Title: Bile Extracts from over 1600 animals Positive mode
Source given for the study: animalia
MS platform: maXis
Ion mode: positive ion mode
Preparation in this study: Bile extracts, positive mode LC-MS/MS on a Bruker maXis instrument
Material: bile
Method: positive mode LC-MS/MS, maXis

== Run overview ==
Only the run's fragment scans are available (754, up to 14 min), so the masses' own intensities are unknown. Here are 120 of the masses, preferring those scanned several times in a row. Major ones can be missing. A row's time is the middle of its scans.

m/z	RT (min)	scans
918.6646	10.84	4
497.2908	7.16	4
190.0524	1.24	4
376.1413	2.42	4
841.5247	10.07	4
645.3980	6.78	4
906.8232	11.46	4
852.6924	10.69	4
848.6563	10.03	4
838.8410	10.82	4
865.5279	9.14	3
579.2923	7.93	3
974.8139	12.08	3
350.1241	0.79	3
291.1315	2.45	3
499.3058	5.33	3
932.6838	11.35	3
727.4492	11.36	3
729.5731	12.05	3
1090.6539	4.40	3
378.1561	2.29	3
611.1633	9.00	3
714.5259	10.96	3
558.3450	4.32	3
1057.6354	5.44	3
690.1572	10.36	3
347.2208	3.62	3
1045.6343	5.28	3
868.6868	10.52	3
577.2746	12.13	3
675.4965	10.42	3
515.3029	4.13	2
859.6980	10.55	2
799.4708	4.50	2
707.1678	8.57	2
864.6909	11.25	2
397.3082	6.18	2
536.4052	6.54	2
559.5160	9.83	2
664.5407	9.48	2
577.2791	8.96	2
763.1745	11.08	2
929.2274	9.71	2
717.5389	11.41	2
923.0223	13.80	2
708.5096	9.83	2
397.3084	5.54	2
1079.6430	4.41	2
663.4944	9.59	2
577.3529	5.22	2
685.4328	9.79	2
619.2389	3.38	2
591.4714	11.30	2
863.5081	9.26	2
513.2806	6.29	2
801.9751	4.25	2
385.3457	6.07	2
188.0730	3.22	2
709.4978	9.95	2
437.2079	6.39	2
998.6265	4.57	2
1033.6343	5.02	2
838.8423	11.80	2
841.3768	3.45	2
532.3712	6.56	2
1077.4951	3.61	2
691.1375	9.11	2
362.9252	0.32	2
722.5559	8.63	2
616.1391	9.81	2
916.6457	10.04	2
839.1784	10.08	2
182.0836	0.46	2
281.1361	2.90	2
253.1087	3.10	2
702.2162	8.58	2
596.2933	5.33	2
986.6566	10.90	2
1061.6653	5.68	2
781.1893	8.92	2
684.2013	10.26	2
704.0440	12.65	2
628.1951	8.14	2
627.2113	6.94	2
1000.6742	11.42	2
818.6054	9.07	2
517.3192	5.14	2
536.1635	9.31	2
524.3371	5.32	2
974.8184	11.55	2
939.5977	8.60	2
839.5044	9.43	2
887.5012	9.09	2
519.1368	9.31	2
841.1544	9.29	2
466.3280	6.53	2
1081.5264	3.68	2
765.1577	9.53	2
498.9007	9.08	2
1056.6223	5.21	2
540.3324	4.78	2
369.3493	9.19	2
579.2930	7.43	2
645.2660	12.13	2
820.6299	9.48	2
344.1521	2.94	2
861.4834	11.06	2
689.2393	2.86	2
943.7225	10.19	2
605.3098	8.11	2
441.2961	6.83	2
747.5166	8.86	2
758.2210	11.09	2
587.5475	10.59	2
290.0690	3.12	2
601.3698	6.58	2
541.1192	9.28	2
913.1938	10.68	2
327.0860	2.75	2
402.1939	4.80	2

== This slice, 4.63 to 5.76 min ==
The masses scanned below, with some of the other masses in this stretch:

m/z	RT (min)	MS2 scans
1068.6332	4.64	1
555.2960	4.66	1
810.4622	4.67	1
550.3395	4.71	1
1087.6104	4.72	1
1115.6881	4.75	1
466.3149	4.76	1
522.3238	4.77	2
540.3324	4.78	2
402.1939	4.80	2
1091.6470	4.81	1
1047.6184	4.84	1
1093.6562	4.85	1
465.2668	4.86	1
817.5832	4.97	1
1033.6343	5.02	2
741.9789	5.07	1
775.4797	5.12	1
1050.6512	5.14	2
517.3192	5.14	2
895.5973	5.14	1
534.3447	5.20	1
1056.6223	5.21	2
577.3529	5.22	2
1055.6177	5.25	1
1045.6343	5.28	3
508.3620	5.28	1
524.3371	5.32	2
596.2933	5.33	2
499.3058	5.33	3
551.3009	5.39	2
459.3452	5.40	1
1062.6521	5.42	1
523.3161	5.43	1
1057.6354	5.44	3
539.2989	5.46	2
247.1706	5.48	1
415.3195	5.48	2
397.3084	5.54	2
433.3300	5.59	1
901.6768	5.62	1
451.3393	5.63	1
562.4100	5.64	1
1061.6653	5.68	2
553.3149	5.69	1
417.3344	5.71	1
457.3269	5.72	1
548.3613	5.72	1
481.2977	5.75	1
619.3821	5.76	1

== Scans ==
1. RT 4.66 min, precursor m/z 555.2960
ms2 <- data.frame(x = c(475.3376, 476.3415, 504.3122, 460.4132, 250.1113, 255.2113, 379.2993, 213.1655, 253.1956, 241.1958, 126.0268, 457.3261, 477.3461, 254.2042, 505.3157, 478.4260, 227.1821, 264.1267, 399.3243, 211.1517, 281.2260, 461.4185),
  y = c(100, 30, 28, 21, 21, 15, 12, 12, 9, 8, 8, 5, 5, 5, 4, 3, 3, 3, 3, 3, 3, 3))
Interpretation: C27H48NaO8S+; most likely C27H48O8S as [M+Na]+. No structure assigned. Confidence 0.94. Likely class: Steroids and steroid derivatives.
Peak assignments: 457.3261: C27H46NaO4+ (H2O4S lost); 475.3376: C27H48NaO5+ (SO3 lost)

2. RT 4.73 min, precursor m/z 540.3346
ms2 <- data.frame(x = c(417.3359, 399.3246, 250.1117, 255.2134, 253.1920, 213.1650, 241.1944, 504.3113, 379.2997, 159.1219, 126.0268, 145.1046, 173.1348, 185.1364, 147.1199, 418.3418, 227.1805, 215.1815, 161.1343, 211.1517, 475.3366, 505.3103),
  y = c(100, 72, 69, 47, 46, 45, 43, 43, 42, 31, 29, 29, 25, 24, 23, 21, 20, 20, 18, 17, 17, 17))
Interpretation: The ion is C29H50NO6S+. Confidence 0.96. Likely class: Steroids and steroid derivatives.
Peak assignments: 145.1046: C8H17S+; 147.1199: C8H19S+; 161.1343: C9H21S+; 173.1348: C10H21S+; 185.1364: C11H21S+; 211.1517: C13H23S+; 215.1815: C13H27S+; 241.1944: C18H25+; 250.1117: C10H20NO4S+; 255.2134: C16H31S+; 475.3366: C29H47O5+ (H3NOS lost); 504.3113: C29H46NO4S+ (2 H2O lost)

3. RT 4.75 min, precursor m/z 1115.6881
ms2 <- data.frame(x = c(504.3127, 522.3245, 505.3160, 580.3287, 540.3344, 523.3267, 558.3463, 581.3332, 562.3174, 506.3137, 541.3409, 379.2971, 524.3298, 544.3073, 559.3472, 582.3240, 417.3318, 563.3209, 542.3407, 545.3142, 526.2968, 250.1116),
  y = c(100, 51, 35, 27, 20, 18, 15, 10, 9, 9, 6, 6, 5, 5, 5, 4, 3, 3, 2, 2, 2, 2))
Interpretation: The ion is C58H103N2O14S2+. Confidence 0.93. Likely class: Steroids and steroid derivatives.

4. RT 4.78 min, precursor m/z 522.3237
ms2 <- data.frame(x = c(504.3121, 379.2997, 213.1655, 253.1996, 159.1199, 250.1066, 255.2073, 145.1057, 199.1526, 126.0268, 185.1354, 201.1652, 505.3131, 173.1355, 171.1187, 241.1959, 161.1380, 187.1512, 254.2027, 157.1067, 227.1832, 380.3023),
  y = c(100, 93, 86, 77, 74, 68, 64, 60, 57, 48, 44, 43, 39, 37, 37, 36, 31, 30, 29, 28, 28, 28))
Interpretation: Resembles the [M+H-2H2O]+ spectrum of (((3a,7a,14a)-3,7,14-trihydroxy-24-oxocholan-24-yl)amino)ethanesulfonic acid (CC(CCC(=O)NCCS(=O)(=O)O)C1CCC2(O)C3C(O)CC4CC(O)CCC4(C)C3CCC12C, m/z 480.2778); the precursor differs by +C3H6. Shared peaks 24, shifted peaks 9. Ion formula C29H48NO5S+. The scaffold is a hypothesis.
Peak assignments: 145.1057: C8H17S+; 159.1199: C9H19S+; 171.1187: C10H19S+; 173.1355: C10H21S+; 185.1354: C11H21S+; 187.1512: C11H23S+; 199.1526: C12H23S+; 213.1655: C13H25S+; 227.1832: C14H27S+; 250.1066: C13H16NO4+; 253.1996: C16H29S+; 504.3121: C29H46NO4S+ (H2O lost)

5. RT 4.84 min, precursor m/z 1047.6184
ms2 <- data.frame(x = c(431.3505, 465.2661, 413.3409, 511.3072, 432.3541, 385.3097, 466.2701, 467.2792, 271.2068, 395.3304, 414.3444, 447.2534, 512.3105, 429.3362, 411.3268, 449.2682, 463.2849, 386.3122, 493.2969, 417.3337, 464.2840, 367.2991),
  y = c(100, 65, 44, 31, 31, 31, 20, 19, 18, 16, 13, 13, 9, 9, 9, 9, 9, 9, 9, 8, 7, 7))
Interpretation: Ion formula probably C54H95O15S2+. This ion alone may not settle the call. Confidence 0.68.
Peak assignments: 417.3337: C27H45O3+

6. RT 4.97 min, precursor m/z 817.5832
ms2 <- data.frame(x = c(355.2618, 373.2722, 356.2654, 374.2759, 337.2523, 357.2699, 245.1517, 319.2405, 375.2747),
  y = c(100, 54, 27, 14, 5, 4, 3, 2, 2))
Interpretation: The ion is C48H81O10+. Confidence 1.00. Likely class: Steroids and steroid derivatives.
Peak assignments: 337.2523: C24H33O+; 355.2618: C24H35O2+; 373.2722: C24H37O3+

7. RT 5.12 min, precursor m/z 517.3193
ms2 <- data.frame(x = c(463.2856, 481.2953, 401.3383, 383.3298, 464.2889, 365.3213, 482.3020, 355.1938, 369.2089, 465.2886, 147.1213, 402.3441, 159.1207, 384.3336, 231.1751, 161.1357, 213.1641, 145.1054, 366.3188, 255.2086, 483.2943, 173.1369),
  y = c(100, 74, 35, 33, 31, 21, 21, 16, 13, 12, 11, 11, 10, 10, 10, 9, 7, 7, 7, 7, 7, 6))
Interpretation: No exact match. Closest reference: 5beta-Cholestane-3alpha,7alpha,12alpha,26-tetrol, CC(CO)CCCC(C)C1CCC2C3C(O)CC4CC(O)CCC4(C)C3CC(O)C12C ([M+H]+ 437.3625), shifted by +79.9568 (+O3S). (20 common, 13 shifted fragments) Likely C27H48O7S, observed as [M+H]+. The link is tentative.
Peak assignments: 145.1054: C8H17S+; 147.1213: C8H19S+; 159.1207: C9H19S+; 161.1357: C9H21S+; 173.1369: C10H21S+; 213.1641: C16H21+; 255.2086: C19H27+; 355.1938: C19H31O4S+; 365.3213: C24H45S+; 369.2089: C20H33O4S+; 383.3298: C24H47OS+; 463.2856: C27H43O4S+ (3 H2O lost); 481.2953: C27H45O5S+ (2 H2O lost)

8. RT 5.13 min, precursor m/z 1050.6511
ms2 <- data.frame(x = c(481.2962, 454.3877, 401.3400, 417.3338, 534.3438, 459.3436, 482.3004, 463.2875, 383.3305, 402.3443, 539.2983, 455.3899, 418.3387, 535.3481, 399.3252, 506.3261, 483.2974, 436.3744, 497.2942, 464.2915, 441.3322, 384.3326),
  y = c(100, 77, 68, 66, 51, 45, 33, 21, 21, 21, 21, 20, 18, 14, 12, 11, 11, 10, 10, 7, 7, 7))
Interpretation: Appears at about the same time as scan 7, and together they fit one molecule, C27H48O7S, as [M+H]+ there and [2M+NH4]+ here. That would make the ion C54H100NO14S2+.
Peak assignments: 401.3400: C27H45O2+; 417.3338: C27H45O3+; 436.3744: C27H50NO3+; 441.3322: C29H45O3+; 454.3877: C27H52NO4+; 459.3436: C29H47O4+

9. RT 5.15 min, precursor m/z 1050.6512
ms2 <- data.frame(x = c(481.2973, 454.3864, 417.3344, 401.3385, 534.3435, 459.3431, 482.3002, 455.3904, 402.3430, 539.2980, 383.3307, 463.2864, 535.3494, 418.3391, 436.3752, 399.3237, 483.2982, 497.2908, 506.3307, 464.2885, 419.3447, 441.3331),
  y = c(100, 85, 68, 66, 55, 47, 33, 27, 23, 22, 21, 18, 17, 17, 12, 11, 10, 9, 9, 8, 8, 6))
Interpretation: Appears at about the same time as scan 7, and the two masses fit one molecule, C27H48O7S, as [M+H]+ there and [2M+NH4]+ here. The ion is then C54H100NO14S2+.
Peak assignments: 399.3237: C27H43O2+; 401.3385: C27H45O2+; 417.3344: C27H45O3+; 436.3752: C27H50NO3+; 441.3331: C29H45O3+; 454.3864: C27H52NO4+; 459.3431: C29H47O4+

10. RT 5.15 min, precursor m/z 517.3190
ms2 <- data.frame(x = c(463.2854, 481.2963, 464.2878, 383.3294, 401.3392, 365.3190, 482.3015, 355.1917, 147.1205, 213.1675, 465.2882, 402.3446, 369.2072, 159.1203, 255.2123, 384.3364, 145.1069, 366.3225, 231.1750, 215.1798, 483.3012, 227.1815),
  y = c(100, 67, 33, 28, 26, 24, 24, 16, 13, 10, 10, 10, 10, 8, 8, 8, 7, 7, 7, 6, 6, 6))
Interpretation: C27H49O7S+; most likely C27H48O7S as [M+H]+. No structure assigned. Confidence 0.96. Likely class: Steroids and steroid derivatives.
Ranked candidates for C27H48O7S [M+H]+: CC(CCCC(C)C1CCC2C3C(O)CC4CC(O)CCC4(C)C3CC(O)C12C)COS(=O)(=O)O (in silico) 0.11; something else 0.89
Peak assignments: 147.1205: C8H19S+; 159.1203: C9H19S+; 213.1675: C13H25S+; 215.1798: C16H23+; 227.1815: C14H27S+; 231.1750: C16H23O+; 355.1917: C19H31O4S+; 369.2072: C20H33O4S+; 463.2854: C27H43O4S+ (3 H2O lost); 481.2963: C27H45O5S+ (2 H2O lost)

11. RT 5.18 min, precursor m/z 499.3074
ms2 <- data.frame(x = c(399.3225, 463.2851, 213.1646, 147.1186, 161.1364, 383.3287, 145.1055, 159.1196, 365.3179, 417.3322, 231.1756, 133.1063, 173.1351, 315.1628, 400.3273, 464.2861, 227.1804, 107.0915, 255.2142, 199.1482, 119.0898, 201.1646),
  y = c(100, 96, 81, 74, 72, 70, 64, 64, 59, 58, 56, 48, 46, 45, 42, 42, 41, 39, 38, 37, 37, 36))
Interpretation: Level 3: related to the [M+H-2H2O]+ ion of CARP toxin, CC(CCCC(CO)COS(=O)(=O)O)C1CCC2C3C(O)CC4CC(O)CCC4(C)C3CC(O)C12C, with +H2 (+2.0157 Da). (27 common, 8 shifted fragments) Ion formula C27H47O6S+. The formula is firmer than the structure.
Peak assignments: 119.0898: C6H15S+; 145.1055: C8H17S+; 147.1186: C8H19S+; 159.1196: C9H19S+; 161.1364: C9H21S+; 173.1351: C10H21S+; 199.1482: C15H19+; 201.1646: C15H21+; 213.1646: C16H21+; 255.2142: C16H31S+; 399.3225: C27H43O2+; 417.3322: C27H45O3+ (H2O3S lost)

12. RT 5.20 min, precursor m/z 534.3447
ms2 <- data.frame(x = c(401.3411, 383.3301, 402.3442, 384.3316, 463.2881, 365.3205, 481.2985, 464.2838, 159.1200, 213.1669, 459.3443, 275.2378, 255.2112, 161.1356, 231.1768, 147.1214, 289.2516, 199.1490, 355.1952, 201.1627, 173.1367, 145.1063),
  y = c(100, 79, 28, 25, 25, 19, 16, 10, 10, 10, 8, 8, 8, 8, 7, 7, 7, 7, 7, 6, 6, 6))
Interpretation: Elutes with scan 7, and the two masses fit one molecule, C27H48O7S, as [M+H]+ there and [M+NH4]+ here. So this ion is probably C27H52NO7S+.
Peak assignments: 147.1214: C8H19S+; 159.1200: C9H19S+; 161.1356: C9H21S+; 173.1367: C10H21S+; 199.1490: C15H19+; 201.1627: C15H21+; 213.1669: C13H25S+; 231.1768: C13H27OS+; 289.2516: C20H33O+; 365.3205: C24H45S+; 383.3301: C24H47OS+; 401.3411: C24H49O2S+; 463.2881: C27H43O4S+; 464.2838: C26H42NO4S+; 481.2985: C27H45O5S+ (2 H2O + NH3 lost)

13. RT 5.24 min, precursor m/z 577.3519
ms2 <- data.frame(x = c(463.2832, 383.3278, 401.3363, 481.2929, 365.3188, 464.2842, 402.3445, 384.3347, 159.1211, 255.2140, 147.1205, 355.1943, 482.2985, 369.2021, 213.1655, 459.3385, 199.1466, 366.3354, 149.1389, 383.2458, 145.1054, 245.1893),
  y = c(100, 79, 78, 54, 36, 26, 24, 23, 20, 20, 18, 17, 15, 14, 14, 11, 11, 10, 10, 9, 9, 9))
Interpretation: Fragments with one fitting formula: 149.1389 C5H17N4O+.

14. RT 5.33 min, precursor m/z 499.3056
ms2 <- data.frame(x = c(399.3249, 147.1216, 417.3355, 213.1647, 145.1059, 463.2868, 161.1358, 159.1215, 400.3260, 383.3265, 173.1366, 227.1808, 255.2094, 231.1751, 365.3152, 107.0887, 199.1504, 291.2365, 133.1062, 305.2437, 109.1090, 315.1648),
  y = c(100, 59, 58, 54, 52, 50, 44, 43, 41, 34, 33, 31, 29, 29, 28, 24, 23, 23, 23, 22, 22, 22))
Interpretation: The ion is C27H47O6S+. Confidence 0.92. Likely class: Steroids and steroid derivatives.
Peak assignments: 145.1059: C8H17S+; 159.1215: C9H19S+; 161.1358: C9H21S+; 173.1366: C10H21S+; 199.1504: C12H23S+; 213.1647: C16H21+; 255.2094: C19H27+; 291.2365: C16H35O2S+; 315.1648: C16H27O4S+; 417.3355: C27H45O3+ (H2O3S lost); 463.2868: C27H43O4S+ (2 H2O lost)

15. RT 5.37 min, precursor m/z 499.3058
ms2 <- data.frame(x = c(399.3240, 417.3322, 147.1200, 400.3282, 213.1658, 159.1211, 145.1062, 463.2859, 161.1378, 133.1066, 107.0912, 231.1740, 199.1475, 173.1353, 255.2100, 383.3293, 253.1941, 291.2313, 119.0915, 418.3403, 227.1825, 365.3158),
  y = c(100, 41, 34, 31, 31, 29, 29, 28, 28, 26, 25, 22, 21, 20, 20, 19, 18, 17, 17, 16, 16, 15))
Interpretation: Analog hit: CARP toxin | CC(CCCC(CO)COS(=O)(=O)O)C1CCC2C3C(O)CC4CC(O)CCC4(C)C3CC(O)C12C | [M+H-2H2O]+ | delta +2.0157 | +H2. (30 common, 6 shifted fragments) Ion formula C27H47O6S+. Probably two more hydrogens (a reduced form); the site is not known. The link is tentative.
Peak assignments: 147.1200: C8H19S+; 159.1211: C9H19S+; 173.1353: C10H21S+; 199.1475: C15H19+; 213.1658: C13H25S+; 227.1825: C14H27S+; 231.1740: C16H23O+; 253.1941: C19H25+; 255.2100: C19H27+; 291.2313: C19H31O2+; 399.3240: C27H43O2+; 417.3322: C27H45O3+ (H2O3S lost)

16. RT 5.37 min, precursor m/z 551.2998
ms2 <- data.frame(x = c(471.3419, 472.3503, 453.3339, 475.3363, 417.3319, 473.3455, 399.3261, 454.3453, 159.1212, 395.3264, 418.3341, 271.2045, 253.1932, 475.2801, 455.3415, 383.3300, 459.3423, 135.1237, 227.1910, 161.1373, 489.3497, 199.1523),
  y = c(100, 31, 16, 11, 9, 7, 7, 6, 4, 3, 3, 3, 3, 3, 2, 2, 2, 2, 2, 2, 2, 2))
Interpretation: C28H48NaO7S+; most likely C28H48O7S as [M+Na]+. No structure assigned. Confidence 0.91. Likely class: Steroids and steroid derivatives.
Peak assignments: 159.1212: C9H19S+; 453.3339: C28H46NaO3+ (H2O4S lost); 471.3419: C28H48NaO4+ (SO3 lost); 475.3363: C27H48NaO5+ (CO2S lost)

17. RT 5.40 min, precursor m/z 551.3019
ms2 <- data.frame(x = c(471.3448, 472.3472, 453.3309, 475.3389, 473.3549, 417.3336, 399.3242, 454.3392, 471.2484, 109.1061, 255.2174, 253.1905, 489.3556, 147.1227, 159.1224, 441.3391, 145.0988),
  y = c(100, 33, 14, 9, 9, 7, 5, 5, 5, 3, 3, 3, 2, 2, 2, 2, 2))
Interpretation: C28H48NaO7S+; most likely C28H48O7S as [M+Na]+. No structure assigned. Confidence 0.96. Likely class: Steroids and steroid derivatives.
Peak assignments: 453.3309: C28H46NaO3+ (H2O4S lost); 471.3448: C28H48NaO4+ (SO3 lost); 475.3389: C27H48NaO5+ (CO2S lost)

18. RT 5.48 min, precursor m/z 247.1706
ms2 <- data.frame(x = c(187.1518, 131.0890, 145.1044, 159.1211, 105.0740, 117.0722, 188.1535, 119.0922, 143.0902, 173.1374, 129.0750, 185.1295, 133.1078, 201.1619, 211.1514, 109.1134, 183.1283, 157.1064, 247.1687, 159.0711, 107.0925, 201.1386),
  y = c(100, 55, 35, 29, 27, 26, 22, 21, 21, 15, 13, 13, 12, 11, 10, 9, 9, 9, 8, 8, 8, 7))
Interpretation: Ranked ion formulas (unconfirmed): C13H27O2S+, score 0.58. If right, neutral C13H26O2S, [M+H]+. Under C13H27O2S+: peaks explained: 211.1514 C13H23S+, 187.1518 C11H23S+, 159.1211 C9H19S+, 145.1044 C8H17S+, 143.0902 C8H15S+, 131.0890 C7H15S+, 117.0722 C6H13S+, 105.0740 C5H13S+.

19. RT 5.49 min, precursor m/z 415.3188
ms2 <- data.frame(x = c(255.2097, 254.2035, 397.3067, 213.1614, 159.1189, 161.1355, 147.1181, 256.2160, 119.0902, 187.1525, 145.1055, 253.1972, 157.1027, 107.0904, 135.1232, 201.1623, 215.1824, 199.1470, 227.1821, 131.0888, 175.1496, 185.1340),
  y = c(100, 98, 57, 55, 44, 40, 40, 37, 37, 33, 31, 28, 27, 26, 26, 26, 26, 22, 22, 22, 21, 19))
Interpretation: The ion is C27H43O3+. Confidence 0.99. Likely class: Steroids and steroid derivatives.
Peak assignments: 147.1181: C11H15+; 185.1340: C14H17+; 199.1470: C15H19+; 201.1623: C15H21+; 213.1614: C16H21+; 253.1972: C19H25+; 255.2097: C19H27+; 397.3067: C27H41O2+ (H2O lost)

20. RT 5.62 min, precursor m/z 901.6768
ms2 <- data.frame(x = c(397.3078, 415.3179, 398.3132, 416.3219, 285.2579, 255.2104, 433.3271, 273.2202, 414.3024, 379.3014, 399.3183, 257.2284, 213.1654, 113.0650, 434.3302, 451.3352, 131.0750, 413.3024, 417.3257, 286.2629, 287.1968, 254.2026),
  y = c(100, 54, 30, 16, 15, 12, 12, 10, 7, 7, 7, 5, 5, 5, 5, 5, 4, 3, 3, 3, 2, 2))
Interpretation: The ion is C54H93O10+. Confidence 0.98. Likely class: Steroids and steroid derivatives.
Peak assignments: 213.1654: C16H21+; 255.2104: C19H27+; 257.2284: C19H29+; 273.2202: C19H29O+; 285.2579: C21H33+; 397.3078: C27H41O2+; 415.3179: C27H43O3+; 433.3271: C27H45O4+; 451.3352: C34H43+

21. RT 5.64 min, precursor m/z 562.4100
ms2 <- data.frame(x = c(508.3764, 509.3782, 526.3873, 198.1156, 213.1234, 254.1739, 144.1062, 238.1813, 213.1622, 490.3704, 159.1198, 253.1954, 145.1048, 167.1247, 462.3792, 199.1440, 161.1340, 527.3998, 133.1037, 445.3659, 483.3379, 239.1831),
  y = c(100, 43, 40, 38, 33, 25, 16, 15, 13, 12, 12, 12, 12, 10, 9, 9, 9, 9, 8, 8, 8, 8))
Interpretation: Ion formula probably C33H56NO6+. Confidence 0.80. Likely class: Steroids and steroid derivatives.
Ranked candidates for C33H55NO6 [M+H]+: CC(CCC(=O)C(C(=O)O)C1(CN)CCCCC1)C1CCC2C3C(O)CC4CC(O)CCC4(C)C3CC(O)C12C 0.07; CC(CCC(=O)NCC1(CC(=O)O)CCCCC1)C1CCC2C3C(O)CC4CC(O)CCC4(C)C3CC(O)C12C 0.03; something else 0.90
Peak assignments: 213.1622: C16H21+; 238.1813: C14H24NO2+; 253.1954: C19H25+; 254.1739: C14H24NO3+; 445.3659: C29H49O3+; 462.3792: C25H52NO6+; 490.3704: C33H48NO2+; 508.3764: C33H50NO3+ (3 H2O lost); 526.3873: C33H52NO4+ (2 H2O lost)

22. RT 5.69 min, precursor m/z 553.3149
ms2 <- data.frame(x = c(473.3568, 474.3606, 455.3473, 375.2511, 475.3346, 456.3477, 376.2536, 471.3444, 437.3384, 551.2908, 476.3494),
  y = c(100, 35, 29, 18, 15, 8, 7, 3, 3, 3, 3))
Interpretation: C28H50NaO7S+; most likely C28H50O7S as [M+Na]+. No structure assigned. Confidence 0.96. Likely class: Steroids and steroid derivatives.
Peak assignments: 375.2511: C21H36NaO4+; 455.3473: C28H48NaO3+ (H2O4S lost); 473.3568: C28H50NaO4+ (SO3 lost); 475.3346: C27H48NaO5+ (CH2O2S lost)

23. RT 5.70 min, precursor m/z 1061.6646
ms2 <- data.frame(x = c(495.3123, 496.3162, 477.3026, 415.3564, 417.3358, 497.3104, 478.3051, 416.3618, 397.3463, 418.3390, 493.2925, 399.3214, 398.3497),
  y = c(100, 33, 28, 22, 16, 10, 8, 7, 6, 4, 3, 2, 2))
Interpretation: The ion is C56H101O14S2+. Confidence 0.91. Likely class: Steroids and steroid derivatives. This ion alone may not settle the call.

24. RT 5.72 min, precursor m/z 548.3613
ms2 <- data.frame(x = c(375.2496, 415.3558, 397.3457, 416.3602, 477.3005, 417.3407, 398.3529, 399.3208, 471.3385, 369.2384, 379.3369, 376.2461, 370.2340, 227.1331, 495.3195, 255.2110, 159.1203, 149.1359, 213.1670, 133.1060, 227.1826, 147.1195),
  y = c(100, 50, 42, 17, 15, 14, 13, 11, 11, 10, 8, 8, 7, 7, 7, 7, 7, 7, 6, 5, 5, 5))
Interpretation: Appears at about the same time as scan 22, and the two masses fit one molecule, C28H50O7S, as [M+Na]+ there and [M+NH4]+ here. That would make the ion C28H54NO7S+.

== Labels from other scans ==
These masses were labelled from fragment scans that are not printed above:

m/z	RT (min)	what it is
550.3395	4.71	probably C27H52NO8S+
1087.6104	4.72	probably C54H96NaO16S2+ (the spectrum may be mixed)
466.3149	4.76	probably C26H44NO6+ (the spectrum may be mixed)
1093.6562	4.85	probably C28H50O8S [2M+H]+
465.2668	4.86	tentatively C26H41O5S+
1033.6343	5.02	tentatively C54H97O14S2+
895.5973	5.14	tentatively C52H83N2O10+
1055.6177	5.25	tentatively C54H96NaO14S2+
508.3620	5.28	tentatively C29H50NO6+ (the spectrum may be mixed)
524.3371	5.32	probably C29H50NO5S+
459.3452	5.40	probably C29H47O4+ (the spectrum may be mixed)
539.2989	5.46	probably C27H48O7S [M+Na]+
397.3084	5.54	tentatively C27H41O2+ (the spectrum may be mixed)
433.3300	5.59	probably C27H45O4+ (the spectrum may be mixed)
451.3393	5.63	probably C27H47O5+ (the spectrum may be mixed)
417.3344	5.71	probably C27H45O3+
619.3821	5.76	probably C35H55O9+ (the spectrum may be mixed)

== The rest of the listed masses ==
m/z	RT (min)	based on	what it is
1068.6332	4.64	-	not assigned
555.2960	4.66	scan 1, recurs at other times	probably C27H48O8S [M+Na]+ (perhaps background, or a peak's tail)
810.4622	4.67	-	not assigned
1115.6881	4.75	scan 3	C58H103N2O14S2+
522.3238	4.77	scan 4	C29H48NO5S+
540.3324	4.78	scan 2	C29H50NO6S+
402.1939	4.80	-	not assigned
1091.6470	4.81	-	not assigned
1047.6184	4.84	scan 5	tentatively C54H95O15S2+
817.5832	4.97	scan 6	C48H81O10+
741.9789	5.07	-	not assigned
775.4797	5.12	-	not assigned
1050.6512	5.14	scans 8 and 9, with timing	probably [2M+NH4]+ of the molecule that gives 517.3192 (C27H48O7S)
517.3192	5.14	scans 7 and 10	probably C27H48O7S [M+H]+
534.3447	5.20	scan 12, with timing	probably [M+NH4]+ of the molecule that gives 517.3192 (C27H48O7S)
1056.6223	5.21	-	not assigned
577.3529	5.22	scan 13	not assigned
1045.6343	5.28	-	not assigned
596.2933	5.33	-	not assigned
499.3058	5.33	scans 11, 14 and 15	C27H47O6S+
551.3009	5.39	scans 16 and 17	probably C28H48O7S [M+Na]+
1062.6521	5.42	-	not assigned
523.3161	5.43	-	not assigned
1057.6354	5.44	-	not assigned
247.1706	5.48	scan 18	not assigned
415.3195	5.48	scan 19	C27H43O3+
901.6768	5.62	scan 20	C54H93O10+
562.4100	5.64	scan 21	tentatively C33H56NO6+
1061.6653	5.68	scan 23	probably C56H101O14S2+
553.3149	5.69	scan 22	probably C28H50O7S [M+Na]+
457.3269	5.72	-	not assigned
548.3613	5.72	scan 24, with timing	probably [M+NH4]+ of the molecule that gives 553.3149 (C28H50O7S)
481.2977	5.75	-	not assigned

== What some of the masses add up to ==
- At 5.14 min, 3 masses probably come from one molecule, C27H48O7S: 517.3192 [M+H]+, 534.3447 [M+NH4]+ and 1050.6512 [2M+NH4]+.
- At 5.69 min, 2 masses probably come from one molecule, C28H50O7S: 553.3149 [M+Na]+ and 548.3613 [M+NH4]+.